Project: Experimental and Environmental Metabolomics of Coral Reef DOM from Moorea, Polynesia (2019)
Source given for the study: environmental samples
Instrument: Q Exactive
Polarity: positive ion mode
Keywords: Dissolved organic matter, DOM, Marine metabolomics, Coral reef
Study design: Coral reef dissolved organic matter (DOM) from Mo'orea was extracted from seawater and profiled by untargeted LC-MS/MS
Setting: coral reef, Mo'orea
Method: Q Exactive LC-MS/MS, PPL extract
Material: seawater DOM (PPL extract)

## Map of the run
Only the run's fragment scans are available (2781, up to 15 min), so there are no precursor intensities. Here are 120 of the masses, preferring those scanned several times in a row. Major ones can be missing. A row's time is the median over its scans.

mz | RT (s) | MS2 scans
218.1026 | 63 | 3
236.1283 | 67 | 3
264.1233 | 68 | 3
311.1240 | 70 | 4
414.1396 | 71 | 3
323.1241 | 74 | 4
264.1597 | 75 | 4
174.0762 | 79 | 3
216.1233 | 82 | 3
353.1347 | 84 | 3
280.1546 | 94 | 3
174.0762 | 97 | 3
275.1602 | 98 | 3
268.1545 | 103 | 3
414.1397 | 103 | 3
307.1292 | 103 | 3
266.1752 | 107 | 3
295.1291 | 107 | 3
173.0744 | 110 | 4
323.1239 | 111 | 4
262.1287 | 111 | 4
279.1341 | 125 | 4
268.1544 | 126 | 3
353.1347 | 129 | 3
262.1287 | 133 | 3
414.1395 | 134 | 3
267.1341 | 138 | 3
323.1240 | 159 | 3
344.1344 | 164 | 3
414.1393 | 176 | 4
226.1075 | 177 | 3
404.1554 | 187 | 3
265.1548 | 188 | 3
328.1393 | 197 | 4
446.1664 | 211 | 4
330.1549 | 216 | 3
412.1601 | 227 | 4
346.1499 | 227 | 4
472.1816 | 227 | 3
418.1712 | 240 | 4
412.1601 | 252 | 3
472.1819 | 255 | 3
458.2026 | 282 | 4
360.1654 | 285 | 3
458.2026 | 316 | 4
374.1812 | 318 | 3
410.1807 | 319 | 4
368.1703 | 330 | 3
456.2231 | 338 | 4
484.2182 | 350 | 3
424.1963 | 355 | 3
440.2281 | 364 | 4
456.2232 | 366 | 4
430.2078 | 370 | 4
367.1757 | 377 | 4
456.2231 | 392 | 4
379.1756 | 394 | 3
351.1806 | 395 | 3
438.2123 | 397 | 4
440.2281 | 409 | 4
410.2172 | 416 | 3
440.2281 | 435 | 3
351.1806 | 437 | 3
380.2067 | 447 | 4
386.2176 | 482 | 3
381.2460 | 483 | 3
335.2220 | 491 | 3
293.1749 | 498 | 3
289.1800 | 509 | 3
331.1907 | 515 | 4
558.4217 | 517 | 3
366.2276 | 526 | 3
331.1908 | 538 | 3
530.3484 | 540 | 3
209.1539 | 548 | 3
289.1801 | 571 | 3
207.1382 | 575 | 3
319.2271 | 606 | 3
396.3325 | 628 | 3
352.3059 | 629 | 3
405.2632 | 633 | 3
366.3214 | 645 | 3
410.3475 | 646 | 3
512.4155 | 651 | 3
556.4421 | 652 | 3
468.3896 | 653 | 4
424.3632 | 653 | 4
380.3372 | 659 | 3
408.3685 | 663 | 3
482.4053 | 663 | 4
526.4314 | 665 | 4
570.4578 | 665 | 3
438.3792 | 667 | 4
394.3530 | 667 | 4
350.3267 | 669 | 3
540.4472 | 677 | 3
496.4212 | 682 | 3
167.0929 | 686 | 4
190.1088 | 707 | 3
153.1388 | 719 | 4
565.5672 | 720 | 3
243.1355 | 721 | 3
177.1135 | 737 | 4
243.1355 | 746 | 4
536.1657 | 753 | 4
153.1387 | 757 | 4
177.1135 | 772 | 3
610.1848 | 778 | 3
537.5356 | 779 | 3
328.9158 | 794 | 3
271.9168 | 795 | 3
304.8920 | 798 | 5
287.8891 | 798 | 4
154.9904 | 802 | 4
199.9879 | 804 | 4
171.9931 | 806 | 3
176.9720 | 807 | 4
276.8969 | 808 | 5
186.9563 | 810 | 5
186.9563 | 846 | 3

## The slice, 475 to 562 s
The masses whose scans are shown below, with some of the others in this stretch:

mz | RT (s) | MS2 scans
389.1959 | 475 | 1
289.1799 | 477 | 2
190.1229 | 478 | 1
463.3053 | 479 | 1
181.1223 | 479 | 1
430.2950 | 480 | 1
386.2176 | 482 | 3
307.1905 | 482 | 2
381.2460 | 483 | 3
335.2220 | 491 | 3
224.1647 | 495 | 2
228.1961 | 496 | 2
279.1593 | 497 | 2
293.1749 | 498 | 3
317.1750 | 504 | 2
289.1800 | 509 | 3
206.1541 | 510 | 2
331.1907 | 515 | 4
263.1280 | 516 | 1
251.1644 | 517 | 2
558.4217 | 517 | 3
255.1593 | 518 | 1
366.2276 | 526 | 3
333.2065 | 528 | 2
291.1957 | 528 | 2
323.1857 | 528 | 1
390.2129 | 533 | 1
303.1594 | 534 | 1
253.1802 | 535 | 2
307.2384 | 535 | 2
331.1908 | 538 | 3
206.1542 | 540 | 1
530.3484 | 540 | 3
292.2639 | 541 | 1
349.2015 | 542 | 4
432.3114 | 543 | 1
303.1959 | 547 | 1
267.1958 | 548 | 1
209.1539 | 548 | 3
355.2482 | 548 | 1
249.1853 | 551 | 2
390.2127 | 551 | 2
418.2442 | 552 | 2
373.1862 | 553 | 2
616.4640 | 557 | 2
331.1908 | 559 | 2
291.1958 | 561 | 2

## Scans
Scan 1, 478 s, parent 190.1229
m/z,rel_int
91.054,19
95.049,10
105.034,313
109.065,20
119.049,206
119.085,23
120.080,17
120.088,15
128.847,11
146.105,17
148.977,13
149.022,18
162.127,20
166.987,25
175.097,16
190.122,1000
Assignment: Ion formula C12H16NO+; adduct and structure open. Confidence 1.00.
Peak assignments:
m/z 91.054 C7H7+ (C5H9NO lost)
m/z 105.034 C7H5O+ (C5H11N lost)
m/z 109.065 C7H9O+ (C5H7N lost)
m/z 119.049 C8H7O+ (C4H9N lost)
m/z 119.085 C9H11+ (C3H5NO lost)
m/z 120.080 C8H10N+ (C4H6O lost)
m/z 162.127 C11H16N+ (CO lost)
m/z 190.122 C12H16NO+ precursor

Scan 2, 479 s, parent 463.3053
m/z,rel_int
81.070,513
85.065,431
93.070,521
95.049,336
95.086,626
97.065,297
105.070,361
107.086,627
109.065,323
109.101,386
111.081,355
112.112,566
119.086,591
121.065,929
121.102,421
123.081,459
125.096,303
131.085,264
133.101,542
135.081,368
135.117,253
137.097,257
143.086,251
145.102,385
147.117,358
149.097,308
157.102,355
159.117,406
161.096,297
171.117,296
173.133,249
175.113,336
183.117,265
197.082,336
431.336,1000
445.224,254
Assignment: Best ion formula, uncertain: C27H43O6+. Confidence 0.84.
Peak assignments:
m/z 81.070 C6H9+
m/z 85.065 C5H9O+
m/z 93.070 C7H9+
m/z 95.049 C6H7O+
m/z 95.086 C7H11+
m/z 97.065 C6H9O+
m/z 105.070 C8H9+
m/z 107.086 C8H11+
m/z 109.065 C7H9O+
m/z 109.101 C8H13+
m/z 111.081 C7H11O+
m/z 119.086 C9H11+
m/z 121.065 C8H9O+
m/z 121.102 C9H13+
m/z 123.081 C8H11O+
m/z 125.096 C8H13O+
m/z 131.085 C10H11+
m/z 135.081 C9H11O+
m/z 135.117 C10H15+
m/z 137.097 C9H13O+
m/z 143.086 C11H11+
m/z 147.117 C11H15+
m/z 149.097 C10H13O+
m/z 157.102 C12H13+
m/z 159.117 C12H15+
m/z 161.096 C11H13O+
m/z 171.117 C13H15+
m/z 173.133 C13H17+
m/z 175.113 C12H15O+
m/z 183.117 C14H15+
m/z 197.082 C10H13O4+

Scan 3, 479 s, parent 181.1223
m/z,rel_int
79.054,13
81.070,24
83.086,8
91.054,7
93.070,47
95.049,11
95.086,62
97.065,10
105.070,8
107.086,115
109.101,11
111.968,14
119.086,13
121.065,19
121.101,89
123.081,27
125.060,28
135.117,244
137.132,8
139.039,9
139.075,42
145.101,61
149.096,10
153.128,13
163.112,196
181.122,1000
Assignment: C11H16O2, seen as [M+H]+. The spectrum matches Dihydroactinidiolide, CC1(C)CCCC2(C)OC(=O)C=C12 (MSI level 2).
Peak assignments:
m/z 79.054 C6H7+
m/z 81.070 C6H9+
m/z 83.086 C6H11+ (C5H6O2 lost)
m/z 91.054 C7H7+ (C4H10O2 lost)
m/z 93.070 C7H9+ (C4H8O2 lost)
m/z 95.086 C7H11+ (C4H6O2 lost)
m/z 97.065 C6H9O+ (C5H8O lost)
m/z 105.070 C8H9+ (C3H8O2 lost)
m/z 107.086 C8H11+ (C3H6O2 lost)
m/z 109.101 C8H13+ (C3H4O2 lost)
m/z 119.086 C9H11+ (C2H6O2 lost)
m/z 121.065 C8H9O+ (C3H8O lost)
m/z 121.101 C9H13+ (C2H4O2 lost)
m/z 123.081 C8H11O+ (C3H6O lost)
m/z 125.060 C7H9O2+ (C4H8 lost)
m/z 135.117 C10H15+ (CH2O2 lost)
m/z 137.132 C10H17+ (CO2 lost)
m/z 139.075 C8H11O2+ (C3H6 lost)
m/z 153.128 C10H17O+ (CO lost)
m/z 163.112 C11H15O+ (H2O lost)
m/z 181.122 C11H17O2+ precursor

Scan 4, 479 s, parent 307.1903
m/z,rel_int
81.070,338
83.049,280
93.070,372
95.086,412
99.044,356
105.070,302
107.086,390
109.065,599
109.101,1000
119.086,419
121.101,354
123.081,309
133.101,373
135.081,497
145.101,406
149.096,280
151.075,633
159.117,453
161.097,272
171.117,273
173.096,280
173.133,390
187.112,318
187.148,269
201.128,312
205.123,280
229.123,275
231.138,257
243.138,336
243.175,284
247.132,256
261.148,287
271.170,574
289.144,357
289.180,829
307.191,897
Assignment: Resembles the [M+H]+ spectrum of parthenolide (C=C1C(=O)OC2C1CCC(C)=CCCC1(C)OC21, m/z 249.1485); the precursor differs by +C3H6O. Ion C18H27O4+, neutral C18H26O4. The formula is firmer than the structure.
Peak assignments:
m/z 81.070 C6H9+
m/z 93.070 C7H9+
m/z 95.086 C7H11+
m/z 105.070 C8H9+
m/z 107.086 C8H11+
m/z 109.065 C7H9O+
m/z 109.101 C8H13+
m/z 119.086 C9H11+
m/z 121.101 C9H13+
m/z 123.081 C8H11O+
m/z 149.096 C10H13O+
m/z 151.075 C9H11O2+
m/z 159.117 C12H15+
m/z 161.097 C11H13O+
m/z 171.117 C13H15+
m/z 173.096 C12H13O+
m/z 187.112 C13H15O+
m/z 187.148 C14H19+
m/z 201.128 C14H17O+
m/z 205.123 C13H17O2+
m/z 229.123 C15H17O2+
m/z 231.138 C15H19O2+ (C3H8O2 lost)
m/z 243.175 C17H23O+ (CH2O2 + H2O lost)
m/z 247.132 C15H19O3+ (C3H8O lost)
m/z 261.148 C16H21O3+ (C2H6O lost)
m/z 271.170 C18H23O2+ (2 H2O lost)
m/z 289.180 C18H25O3+ (H2O lost)
m/z 307.191 C18H27O4+ precursor

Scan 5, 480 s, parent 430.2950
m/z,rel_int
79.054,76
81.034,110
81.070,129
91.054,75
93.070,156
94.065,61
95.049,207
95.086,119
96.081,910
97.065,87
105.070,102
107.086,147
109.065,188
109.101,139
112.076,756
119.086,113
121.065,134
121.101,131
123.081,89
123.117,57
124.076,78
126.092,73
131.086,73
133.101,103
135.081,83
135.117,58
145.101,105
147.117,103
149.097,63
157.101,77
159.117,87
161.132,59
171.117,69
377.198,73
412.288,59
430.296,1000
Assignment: Ion formula C26H40NO4+; adduct and structure open. Confidence 1.00.
Peak assignments:
m/z 79.054 C6H7+
m/z 81.034 C5H5O+
m/z 81.070 C6H9+
m/z 91.054 C7H7+
m/z 93.070 C7H9+
m/z 94.065 C6H8N+
m/z 95.049 C6H7O+
m/z 95.086 C7H11+
m/z 96.081 C6H10N+
m/z 97.065 C6H9O+
m/z 105.070 C8H9+
m/z 107.086 C8H11+
m/z 109.065 C7H9O+
m/z 109.101 C8H13+
m/z 112.076 C6H10NO+
m/z 119.086 C9H11+
m/z 121.065 C8H9O+
m/z 121.101 C9H13+
m/z 123.081 C8H11O+
m/z 123.117 C9H15+
m/z 124.076 C7H10NO+
m/z 126.092 C7H12NO+
m/z 131.086 C10H11+
m/z 135.081 C9H11O+
m/z 135.117 C10H15+
m/z 147.117 C11H15+
m/z 149.097 C10H13O+
m/z 157.101 C12H13+
m/z 159.117 C12H15+
m/z 161.132 C12H17+
m/z 171.117 C13H15+
m/z 430.296 C26H40NO4+ precursor

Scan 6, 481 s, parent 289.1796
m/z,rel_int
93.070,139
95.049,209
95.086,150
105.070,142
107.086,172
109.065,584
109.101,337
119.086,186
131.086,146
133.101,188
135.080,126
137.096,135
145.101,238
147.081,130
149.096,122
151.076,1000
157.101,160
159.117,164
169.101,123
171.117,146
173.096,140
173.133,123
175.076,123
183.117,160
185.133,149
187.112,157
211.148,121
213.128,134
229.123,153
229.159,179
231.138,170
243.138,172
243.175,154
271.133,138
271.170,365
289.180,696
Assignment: Ion formula C18H25O3+; adduct and structure open. Confidence 1.00.
Peak assignments:
m/z 93.070 C7H9+
m/z 95.049 C6H7O+
m/z 95.086 C7H11+
m/z 105.070 C8H9+
m/z 107.086 C8H11+
m/z 109.065 C7H9O+
m/z 109.101 C8H13+
m/z 119.086 C9H11+
m/z 131.086 C10H11+
m/z 135.080 C9H11O+
m/z 137.096 C9H13O+
m/z 147.081 C10H11O+
m/z 149.096 C10H13O+
m/z 151.076 C9H11O2+
m/z 157.101 C12H13+
m/z 159.117 C12H15+
m/z 169.101 C13H13+
m/z 171.117 C13H15+
m/z 173.096 C12H13O+
m/z 173.133 C13H17+
m/z 175.076 C11H11O2+
m/z 183.117 C14H15+
m/z 185.133 C14H17+
m/z 187.112 C13H15O+
m/z 211.148 C16H19+ (C2H6O3 lost)
m/z 213.128 C15H17O+ (C3H8O2 lost)
m/z 229.123 C15H17O2+ (C3H8O lost)
m/z 229.159 C16H21O+ (C2H4O2 lost)
m/z 231.138 C15H19O2+ (C3H6O lost)
m/z 243.138 C16H19O2+ (C2H6O lost)
m/z 243.175 C17H23O+ (CH2O2 lost)
m/z 271.170 C18H23O2+ (H2O lost)
m/z 289.180 C18H25O3+ precursor

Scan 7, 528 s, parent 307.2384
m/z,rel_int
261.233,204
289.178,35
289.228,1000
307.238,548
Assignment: Ion formula C18H31N2O2+; adduct and structure open. Confidence 0.99.
Peak assignments:
m/z 261.233 C17H29N2+ (CH2O2 lost)
m/z 289.228 C18H29N2O+ (H2O lost)
m/z 307.238 C18H31N2O2+ precursor

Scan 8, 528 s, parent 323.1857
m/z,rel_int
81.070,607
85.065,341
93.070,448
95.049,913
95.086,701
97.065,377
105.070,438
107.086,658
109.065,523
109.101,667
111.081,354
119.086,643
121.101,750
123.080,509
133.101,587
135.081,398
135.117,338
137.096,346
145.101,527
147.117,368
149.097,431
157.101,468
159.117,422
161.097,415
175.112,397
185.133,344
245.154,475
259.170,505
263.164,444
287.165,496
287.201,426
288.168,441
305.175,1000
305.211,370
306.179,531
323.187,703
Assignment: Likely formula C18H26O5 ([M+H]+, ion C18H27O5+). Confidence 0.71.
Possible structures for C18H26O5 [M+H]+ (probability):
CC=CCC1C(=O)OC2OC3(C)CCC4C(C)CCC1C24OO3 0.11
CC(=CC(=O)O)C=C(C)CC(C)C=CCCC1OC(=O)C1CO 0.08
something else 0.81
Peak assignments:
m/z 81.070 C6H9+
m/z 85.065 C5H9O+
m/z 93.070 C7H9+
m/z 95.049 C6H7O+
m/z 95.086 C7H11+
m/z 97.065 C6H9O+
m/z 105.070 C8H9+
m/z 107.086 C8H11+
m/z 109.065 C7H9O+
m/z 109.101 C8H13+
m/z 111.081 C7H11O+
m/z 119.086 C9H11+
m/z 121.101 C9H13+
m/z 123.080 C8H11O+
m/z 135.081 C9H11O+
m/z 135.117 C10H15+
m/z 137.096 C9H13O+
m/z 147.117 C11H15+
m/z 149.097 C10H13O+
m/z 157.101 C12H13+
m/z 159.117 C12H15+
m/z 161.097 C11H13O+
m/z 175.112 C12H15O+
m/z 185.133 C14H17+
m/z 245.154 C16H21O2+ (C2H6O3 lost)
m/z 259.170 C17H23O2+ (CH2O2 + H2O lost)
m/z 263.164 C16H23O3+ (C2H4O2 lost)
m/z 287.165 C18H23O3+ (2 H2O lost)
m/z 305.175 C18H25O4+ (H2O lost)
m/z 323.187 C18H27O5+ precursor

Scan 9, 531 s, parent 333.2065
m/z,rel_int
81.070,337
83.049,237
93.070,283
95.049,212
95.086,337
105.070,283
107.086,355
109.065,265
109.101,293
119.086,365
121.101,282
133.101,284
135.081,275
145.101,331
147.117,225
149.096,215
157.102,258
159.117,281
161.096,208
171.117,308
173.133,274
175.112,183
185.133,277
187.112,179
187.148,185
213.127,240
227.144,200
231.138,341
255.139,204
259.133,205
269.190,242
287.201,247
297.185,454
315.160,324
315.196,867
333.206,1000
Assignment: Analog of 3,8,12,16-tetramethyl-7,18-dioxatricyclo[13.3.0.06,8]octadeca-2,11,15-trien-17-one (CC1=CCCC2(C)OC2CCC(C)=CC2OC(=O)C(C)=C2CC1); mass difference +15.9949, +O. Formula C20H28O4, [M+H]+. The formula is firmer than the structure.
Peak assignments:
m/z 81.070 C6H9+
m/z 93.070 C7H9+
m/z 95.086 C7H11+
m/z 105.070 C8H9+
m/z 107.086 C8H11+
m/z 109.065 C7H9O+
m/z 109.101 C8H13+
m/z 119.086 C9H11+
m/z 121.101 C9H13+
m/z 135.081 C9H11O+
m/z 147.117 C11H15+
m/z 149.096 C10H13O+
m/z 157.102 C12H13+
m/z 159.117 C12H15+
m/z 161.096 C11H13O+
m/z 171.117 C13H15+
m/z 173.133 C13H17+
m/z 175.112 C12H15O+
m/z 185.133 C14H17+
m/z 187.112 C13H15O+
m/z 213.127 C15H17O+
m/z 227.144 C16H19O+
m/z 255.139 C17H19O2+
m/z 269.190 C19H25O+ (CH2O2 + H2O lost)
m/z 287.201 C19H27O2+ (CH2O2 lost)
m/z 297.185 C20H25O2+ (2 H2O lost)
m/z 315.196 C20H27O3+ (H2O lost)
m/z 333.206 C20H29O4+ precursor

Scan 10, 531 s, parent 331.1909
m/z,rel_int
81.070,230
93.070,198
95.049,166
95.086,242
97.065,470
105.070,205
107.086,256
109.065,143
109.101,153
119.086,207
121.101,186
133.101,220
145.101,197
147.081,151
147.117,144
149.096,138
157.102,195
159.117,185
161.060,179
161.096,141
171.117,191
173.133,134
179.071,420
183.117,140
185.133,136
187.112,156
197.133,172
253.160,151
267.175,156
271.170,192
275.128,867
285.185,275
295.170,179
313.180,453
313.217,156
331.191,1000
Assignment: Ion formula C20H27O4+; adduct and structure open. Confidence 1.00.
Peak assignments:
m/z 81.070 C6H9+
m/z 93.070 C7H9+
m/z 95.049 C6H7O+
m/z 95.086 C7H11+
m/z 97.065 C6H9O+
m/z 105.070 C8H9+
m/z 107.086 C8H11+
m/z 109.065 C7H9O+
m/z 109.101 C8H13+
m/z 119.086 C9H11+
m/z 121.101 C9H13+
m/z 147.081 C10H11O+
m/z 147.117 C11H15+
m/z 149.096 C10H13O+
m/z 157.102 C12H13+
m/z 159.117 C12H15+
m/z 161.060 C10H9O2+
m/z 161.096 C11H13O+
m/z 171.117 C13H15+
m/z 173.133 C13H17+
m/z 179.071 C10H11O3+
m/z 183.117 C14H15+
m/z 185.133 C14H17+
m/z 187.112 C13H15O+
m/z 197.133 C15H17+
m/z 253.160 C18H21O+ (C2H6O3 lost)
m/z 267.175 C19H23O+ (CH2O2 + H2O lost)
m/z 271.170 C18H23O2+ (C2H4O2 lost)
m/z 275.128 C16H19O4+ (C4H8 lost)
m/z 285.185 C19H25O2+ (CH2O2 lost)
m/z 295.170 C20H23O2+ (2 H2O lost)
m/z 313.180 C20H25O3+ (H2O lost)
m/z 331.191 C20H27O4+ precursor

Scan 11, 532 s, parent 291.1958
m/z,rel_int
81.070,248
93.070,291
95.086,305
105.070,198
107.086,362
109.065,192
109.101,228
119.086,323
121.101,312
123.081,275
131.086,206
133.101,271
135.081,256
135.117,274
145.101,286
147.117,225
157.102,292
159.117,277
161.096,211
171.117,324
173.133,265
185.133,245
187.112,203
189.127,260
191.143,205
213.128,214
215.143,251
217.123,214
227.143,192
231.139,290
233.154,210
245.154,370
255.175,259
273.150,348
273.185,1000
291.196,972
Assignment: Ion formula C18H27O3+; adduct and structure open. Confidence 1.00.
Peak assignments:
m/z 81.070 C6H9+
m/z 93.070 C7H9+
m/z 95.086 C7H11+
m/z 105.070 C8H9+
m/z 107.086 C8H11+
m/z 109.065 C7H9O+
m/z 109.101 C8H13+
m/z 119.086 C9H11+
m/z 121.101 C9H13+
m/z 123.081 C8H11O+
m/z 131.086 C10H11+
m/z 135.081 C9H11O+
m/z 135.117 C10H15+
m/z 147.117 C11H15+
m/z 157.102 C12H13+
m/z 159.117 C12H15+
m/z 161.096 C11H13O+
m/z 171.117 C13H15+
m/z 173.133 C13H17+
m/z 185.133 C14H17+
m/z 187.112 C13H15O+
m/z 189.127 C13H17O+
m/z 191.143 C13H19O+
m/z 213.128 C15H17O+
m/z 215.143 C15H19O+ (C3H8O2 lost)
m/z 217.123 C14H17O2+ (C4H10O lost)
m/z 227.143 C16H19O+
m/z 231.139 C15H19O2+ (C3H8O lost)
m/z 233.154 C15H21O2+ (C3H6O lost)
m/z 245.154 C16H21O2+ (C2H6O lost)
m/z 255.175 C18H23O+ (2 H2O lost)
m/z 273.185 C18H25O2+ (H2O lost)
m/z 291.196 C18H27O3+ precursor

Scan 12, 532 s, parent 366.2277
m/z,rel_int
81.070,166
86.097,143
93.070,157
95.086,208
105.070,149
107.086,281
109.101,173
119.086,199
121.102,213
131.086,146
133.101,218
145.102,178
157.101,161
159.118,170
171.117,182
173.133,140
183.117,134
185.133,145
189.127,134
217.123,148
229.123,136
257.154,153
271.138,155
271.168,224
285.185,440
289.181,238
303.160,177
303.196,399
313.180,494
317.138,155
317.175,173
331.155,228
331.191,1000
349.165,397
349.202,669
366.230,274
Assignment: Ion formula C20H32NO5+; adduct and structure open. Confidence 1.00.
Peak assignments:
m/z 81.070 C6H9+
m/z 93.070 C7H9+
m/z 95.086 C7H11+
m/z 105.070 C8H9+
m/z 107.086 C8H11+
m/z 109.101 C8H13+
m/z 119.086 C9H11+
m/z 121.102 C9H13+
m/z 131.086 C10H11+
m/z 157.101 C12H13+
m/z 159.118 C12H15+
m/z 171.117 C13H15+
m/z 173.133 C13H17+
m/z 183.117 C14H15+
m/z 185.133 C14H17+
m/z 189.127 C13H17O+
m/z 217.123 C14H17O2+
m/z 257.154 C17H21O2+
m/z 285.185 C19H25O2+
m/z 289.181 C18H25O3+ (C2H7NO2 lost)
m/z 303.160 C18H23O4+
m/z 303.196 C19H27O3+ (CH5NO2 lost)
m/z 313.180 C20H25O3+ (2 H2O + NH3 lost)
m/z 317.175 C19H25O4+
m/z 331.191 C20H27O4+ (H2O + NH3 lost)
m/z 349.202 C20H29O5+ (NH3 lost)
m/z 366.230 C20H32NO5+ precursor

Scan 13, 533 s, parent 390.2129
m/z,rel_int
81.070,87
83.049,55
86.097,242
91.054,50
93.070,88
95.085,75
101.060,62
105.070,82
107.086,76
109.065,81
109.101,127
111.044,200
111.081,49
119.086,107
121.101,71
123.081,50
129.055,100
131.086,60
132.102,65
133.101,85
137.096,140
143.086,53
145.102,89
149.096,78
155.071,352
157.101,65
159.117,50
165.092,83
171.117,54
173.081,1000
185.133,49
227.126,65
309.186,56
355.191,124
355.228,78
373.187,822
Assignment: Ion formula C18H32NO8+; adduct and structure open. Confidence 0.98.
Peak assignments:
m/z 81.070 C6H9+
m/z 83.049 C5H7O+
m/z 91.054 C7H7+
m/z 93.070 C7H9+
m/z 95.085 C7H11+
m/z 101.060 C5H9O2+
m/z 105.070 C8H9+
m/z 107.086 C8H11+
m/z 109.065 C7H9O+
m/z 109.101 C8H13+
m/z 111.044 C6H7O2+
m/z 111.081 C7H11O+
m/z 119.086 C9H11+
m/z 121.101 C9H13+
m/z 123.081 C8H11O+
m/z 129.055 C6H9O3+
m/z 131.086 C10H11+
m/z 137.096 C9H13O+
m/z 143.086 C11H11+
m/z 149.096 C10H13O+
m/z 155.071 C8H11O3+
m/z 157.101 C12H13+
m/z 159.117 C12H15+
m/z 165.092 C10H13O2+
m/z 171.117 C13H15+
m/z 173.081 C8H13O4+
m/z 185.133 C14H17+

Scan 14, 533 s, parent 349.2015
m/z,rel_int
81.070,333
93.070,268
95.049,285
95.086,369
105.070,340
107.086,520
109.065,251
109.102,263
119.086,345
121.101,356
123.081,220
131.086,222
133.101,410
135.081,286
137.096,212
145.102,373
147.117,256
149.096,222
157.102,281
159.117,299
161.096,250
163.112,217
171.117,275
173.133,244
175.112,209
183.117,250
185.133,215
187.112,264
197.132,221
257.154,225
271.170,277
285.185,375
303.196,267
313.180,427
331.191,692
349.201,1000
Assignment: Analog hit: 3,8,12,16-tetramethyl-7,18-dioxatricyclo[13.3.0.06,8]octadeca-2,11,15-trien-17-one | CC1=CCCC2(C)OC2CCC(C)=CC2OC(=O)C(C)=C2CC1 | [M+H]+ | delta +31.9898 | +O2. Likely C20H28O5, observed as [M+H]+. The link is tentative.
Peak assignments:
m/z 81.070 C6H9+
m/z 93.070 C7H9+
m/z 95.086 C7H11+
m/z 105.070 C8H9+
m/z 107.086 C8H11+
m/z 109.102 C8H13+
m/z 119.086 C9H11+
m/z 121.101 C9H13+
m/z 131.086 C10H11+
m/z 135.081 C9H11O+
m/z 147.117 C11H15+
m/z 149.096 C10H13O+
m/z 157.102 C12H13+
m/z 159.117 C12H15+
m/z 161.096 C11H13O+
m/z 171.117 C13H15+
m/z 173.133 C13H17+
m/z 175.112 C12H15O+
m/z 183.117 C14H15+
m/z 185.133 C14H17+
m/z 197.132 C15H17+
m/z 285.185 C19H25O2+ (CH2O2 + H2O lost)
m/z 303.196 C19H27O3+ (CH2O2 lost)
m/z 313.180 C20H25O3+ (2 H2O lost)
m/z 331.191 C20H27O4+ (H2O lost)
m/z 349.201 C20H29O5+ precursor

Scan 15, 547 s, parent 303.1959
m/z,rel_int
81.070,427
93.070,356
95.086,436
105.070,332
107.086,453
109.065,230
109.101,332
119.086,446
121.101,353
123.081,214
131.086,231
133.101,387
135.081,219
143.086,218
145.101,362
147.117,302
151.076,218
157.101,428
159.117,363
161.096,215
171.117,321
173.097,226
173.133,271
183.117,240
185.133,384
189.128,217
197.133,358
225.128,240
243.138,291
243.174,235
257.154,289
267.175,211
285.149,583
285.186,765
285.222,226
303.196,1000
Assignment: Ion formula C19H27O3+; adduct and structure open. Confidence 1.00.
Peak assignments:
m/z 81.070 C6H9+
m/z 93.070 C7H9+
m/z 95.086 C7H11+
m/z 105.070 C8H9+
m/z 107.086 C8H11+
m/z 109.065 C7H9O+
m/z 109.101 C8H13+
m/z 119.086 C9H11+
m/z 121.101 C9H13+
m/z 123.081 C8H11O+
m/z 131.086 C10H11+
m/z 135.081 C9H11O+
m/z 143.086 C11H11+
m/z 147.117 C11H15+
m/z 151.076 C9H11O2+
m/z 157.101 C12H13+
m/z 159.117 C12H15+
m/z 161.096 C11H13O+
m/z 171.117 C13H15+
m/z 173.097 C12H13O+
m/z 173.133 C13H17+
m/z 183.117 C14H15+
m/z 185.133 C14H17+
m/z 189.128 C13H17O+
m/z 197.133 C15H17+
m/z 225.128 C16H17O+
m/z 243.138 C16H19O2+ (C3H8O lost)
m/z 243.174 C17H23O+ (C2H4O2 lost)
m/z 257.154 C17H21O2+ (C2H6O lost)
m/z 267.175 C19H23O+ (2 H2O lost)
m/z 285.186 C19H25O2+ (H2O lost)
m/z 303.196 C19H27O3+ precursor

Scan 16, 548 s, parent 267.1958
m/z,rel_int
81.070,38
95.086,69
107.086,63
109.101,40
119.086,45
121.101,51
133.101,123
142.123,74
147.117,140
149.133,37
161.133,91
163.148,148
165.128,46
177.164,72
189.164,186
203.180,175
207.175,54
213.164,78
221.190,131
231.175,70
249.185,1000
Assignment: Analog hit: 12,15-dihydroxy-7-methyl-8-oxabicyclo[11.3.0]hexadeca-2,10-dien-9-one | CC1CCCC=CC2CC(O)CC2C(O)C=CC(=O)O1 | [M+H-H2O]+ | delta +4.0313 | +H4. That gives C16H27O3+. Probably four more hydrogens; the site is not known. Treat the relationship as a lead only.
Peak assignments:
m/z 81.070 C6H9+
m/z 95.086 C7H11+
m/z 107.086 C8H11+
m/z 109.101 C8H13+
m/z 119.086 C9H11+
m/z 121.101 C9H13+
m/z 147.117 C11H15+
m/z 149.133 C11H17+
m/z 161.133 C12H17+
m/z 163.148 C12H19+
m/z 177.164 C13H21+ (C3H6O3 lost)
m/z 189.164 C14H21+ (C2H6O3 lost)
m/z 203.180 C15H23+ (CH2O2 + H2O lost)
m/z 207.175 C14H23O+ (C2H4O2 lost)
m/z 213.164 C16H21+ (3 H2O lost)
m/z 221.190 C15H25O+ (CH2O2 lost)
m/z 231.175 C16H23O+ (2 H2O lost)
m/z 249.185 C16H25O2+ (H2O lost)

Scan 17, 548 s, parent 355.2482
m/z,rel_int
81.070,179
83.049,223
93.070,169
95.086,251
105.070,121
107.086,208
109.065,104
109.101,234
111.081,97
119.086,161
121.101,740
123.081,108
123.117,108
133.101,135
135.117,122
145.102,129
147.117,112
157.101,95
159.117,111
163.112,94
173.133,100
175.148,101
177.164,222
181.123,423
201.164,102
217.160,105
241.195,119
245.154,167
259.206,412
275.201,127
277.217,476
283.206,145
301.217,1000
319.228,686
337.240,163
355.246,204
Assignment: Likely formula C20H34O5 ([M+H]+, ion C20H35O5+). Confidence 0.87.
Peak assignments:
m/z 81.070 C6H9+
m/z 83.049 C5H7O+
m/z 93.070 C7H9+
m/z 95.086 C7H11+
m/z 105.070 C8H9+
m/z 107.086 C8H11+
m/z 109.065 C7H9O+
m/z 109.101 C8H13+
m/z 111.081 C7H11O+
m/z 119.086 C9H11+
m/z 121.101 C9H13+
m/z 123.081 C8H11O+
m/z 123.117 C9H15+
m/z 135.117 C10H15+
m/z 147.117 C11H15+
m/z 157.101 C12H13+
m/z 159.117 C12H15+
m/z 163.112 C11H15O+
m/z 173.133 C13H17+
m/z 175.148 C13H19+
m/z 177.164 C13H21+
m/z 181.123 C11H17O2+
m/z 241.195 C18H25+
m/z 259.206 C18H27O+
m/z 275.201 C18H27O2+
m/z 277.217 C18H29O2+ (C2H6O3 lost)
m/z 283.206 C20H27O+
m/z 301.217 C20H29O2+ (3 H2O lost)
m/z 319.228 C20H31O3+ (2 H2O lost)
m/z 355.246 C20H35O5+ precursor

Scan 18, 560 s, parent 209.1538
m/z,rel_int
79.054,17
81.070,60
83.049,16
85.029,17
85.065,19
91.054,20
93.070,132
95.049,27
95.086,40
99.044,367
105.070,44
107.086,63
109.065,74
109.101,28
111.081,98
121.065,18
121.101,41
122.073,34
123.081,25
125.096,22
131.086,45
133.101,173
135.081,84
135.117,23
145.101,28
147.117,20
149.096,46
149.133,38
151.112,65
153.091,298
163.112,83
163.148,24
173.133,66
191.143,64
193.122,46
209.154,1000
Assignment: Ion formula C13H21O2+; adduct and structure open. Confidence 1.00.
Peak assignments:
m/z 79.054 C6H7+
m/z 81.070 C6H9+
m/z 83.049 C5H7O+
m/z 85.029 C4H5O2+
m/z 85.065 C5H9O+
m/z 91.054 C7H7+
m/z 93.070 C7H9+
m/z 95.049 C6H7O+
m/z 95.086 C7H11+
m/z 99.044 C5H7O2+
m/z 105.070 C8H9+
m/z 107.086 C8H11+
m/z 109.065 C7H9O+
m/z 109.101 C8H13+
m/z 111.081 C7H11O+ (C6H10O lost)
m/z 121.065 C8H9O+ (C5H12O lost)
m/z 121.101 C9H13+ (C4H8O2 lost)
m/z 123.081 C8H11O+ (C5H10O lost)
m/z 125.096 C8H13O+ (C5H8O lost)
m/z 131.086 C10H11+
m/z 135.081 C9H11O+ (C4H10O lost)
m/z 135.117 C10H15+ (C3H6O2 lost)
m/z 147.117 C11H15+ (C2H6O2 lost)
m/z 149.096 C10H13O+ (C3H8O lost)
m/z 149.133 C11H17+ (C2H4O2 lost)
m/z 151.112 C10H15O+ (C3H6O lost)
m/z 153.091 C9H13O2+ (C4H8 lost)
m/z 163.112 C11H15O+ (C2H6O lost)
m/z 163.148 C12H19+ (CH2O2 lost)
m/z 173.133 C13H17+ (2 H2O lost)
m/z 191.143 C13H19O+ (H2O lost)
m/z 193.122 C12H17O2+ (CH4 lost)
m/z 209.154 C13H21O2+ precursor

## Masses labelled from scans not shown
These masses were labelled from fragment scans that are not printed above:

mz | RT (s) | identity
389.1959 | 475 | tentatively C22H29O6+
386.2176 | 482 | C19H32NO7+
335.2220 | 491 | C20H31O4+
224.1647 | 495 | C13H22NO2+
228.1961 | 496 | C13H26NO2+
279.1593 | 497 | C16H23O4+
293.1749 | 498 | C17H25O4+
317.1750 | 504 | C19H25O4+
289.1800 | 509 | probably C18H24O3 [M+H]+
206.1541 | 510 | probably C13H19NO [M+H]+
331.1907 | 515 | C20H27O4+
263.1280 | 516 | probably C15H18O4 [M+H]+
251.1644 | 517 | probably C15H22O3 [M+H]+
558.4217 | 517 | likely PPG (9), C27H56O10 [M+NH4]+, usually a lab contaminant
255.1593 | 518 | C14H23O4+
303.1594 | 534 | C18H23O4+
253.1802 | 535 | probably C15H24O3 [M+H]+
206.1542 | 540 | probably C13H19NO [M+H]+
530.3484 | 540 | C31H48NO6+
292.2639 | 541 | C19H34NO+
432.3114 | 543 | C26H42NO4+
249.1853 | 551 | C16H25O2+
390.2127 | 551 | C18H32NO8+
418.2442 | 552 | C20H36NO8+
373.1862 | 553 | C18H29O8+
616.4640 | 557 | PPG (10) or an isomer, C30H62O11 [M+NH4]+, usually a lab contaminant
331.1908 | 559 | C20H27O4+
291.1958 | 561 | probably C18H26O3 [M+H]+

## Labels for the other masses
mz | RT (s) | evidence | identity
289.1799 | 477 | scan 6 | C18H25O3+
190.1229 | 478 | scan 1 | C12H16NO+
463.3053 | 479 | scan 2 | tentatively C27H43O6+
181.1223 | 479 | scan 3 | putatively Dihydroactinidiolide, C11H16O2 [M+H]+
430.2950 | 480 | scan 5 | C26H40NO4+
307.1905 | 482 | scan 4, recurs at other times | probably C18H26O4 [M+H]+ (perhaps background, or a peak's tail)
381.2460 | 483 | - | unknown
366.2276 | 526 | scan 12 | C20H32NO5+
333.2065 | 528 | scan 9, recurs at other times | probably C20H28O4 [M+H]+ (perhaps background, or a peak's tail)
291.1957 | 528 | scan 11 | C18H27O3+
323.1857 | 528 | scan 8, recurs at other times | probably C18H26O5 [M+H]+ (perhaps background, or a peak's tail)
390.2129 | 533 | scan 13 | C18H32NO8+
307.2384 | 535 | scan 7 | C18H31N2O2+
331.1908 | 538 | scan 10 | C20H27O4+
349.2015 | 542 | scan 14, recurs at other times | probably C20H28O5 [M+H]+ (perhaps background, or a peak's tail)
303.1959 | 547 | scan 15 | C19H27O3+
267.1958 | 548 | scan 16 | C16H27O3+
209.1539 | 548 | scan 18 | C13H21O2+
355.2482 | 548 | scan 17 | probably C20H34O5 [M+H]+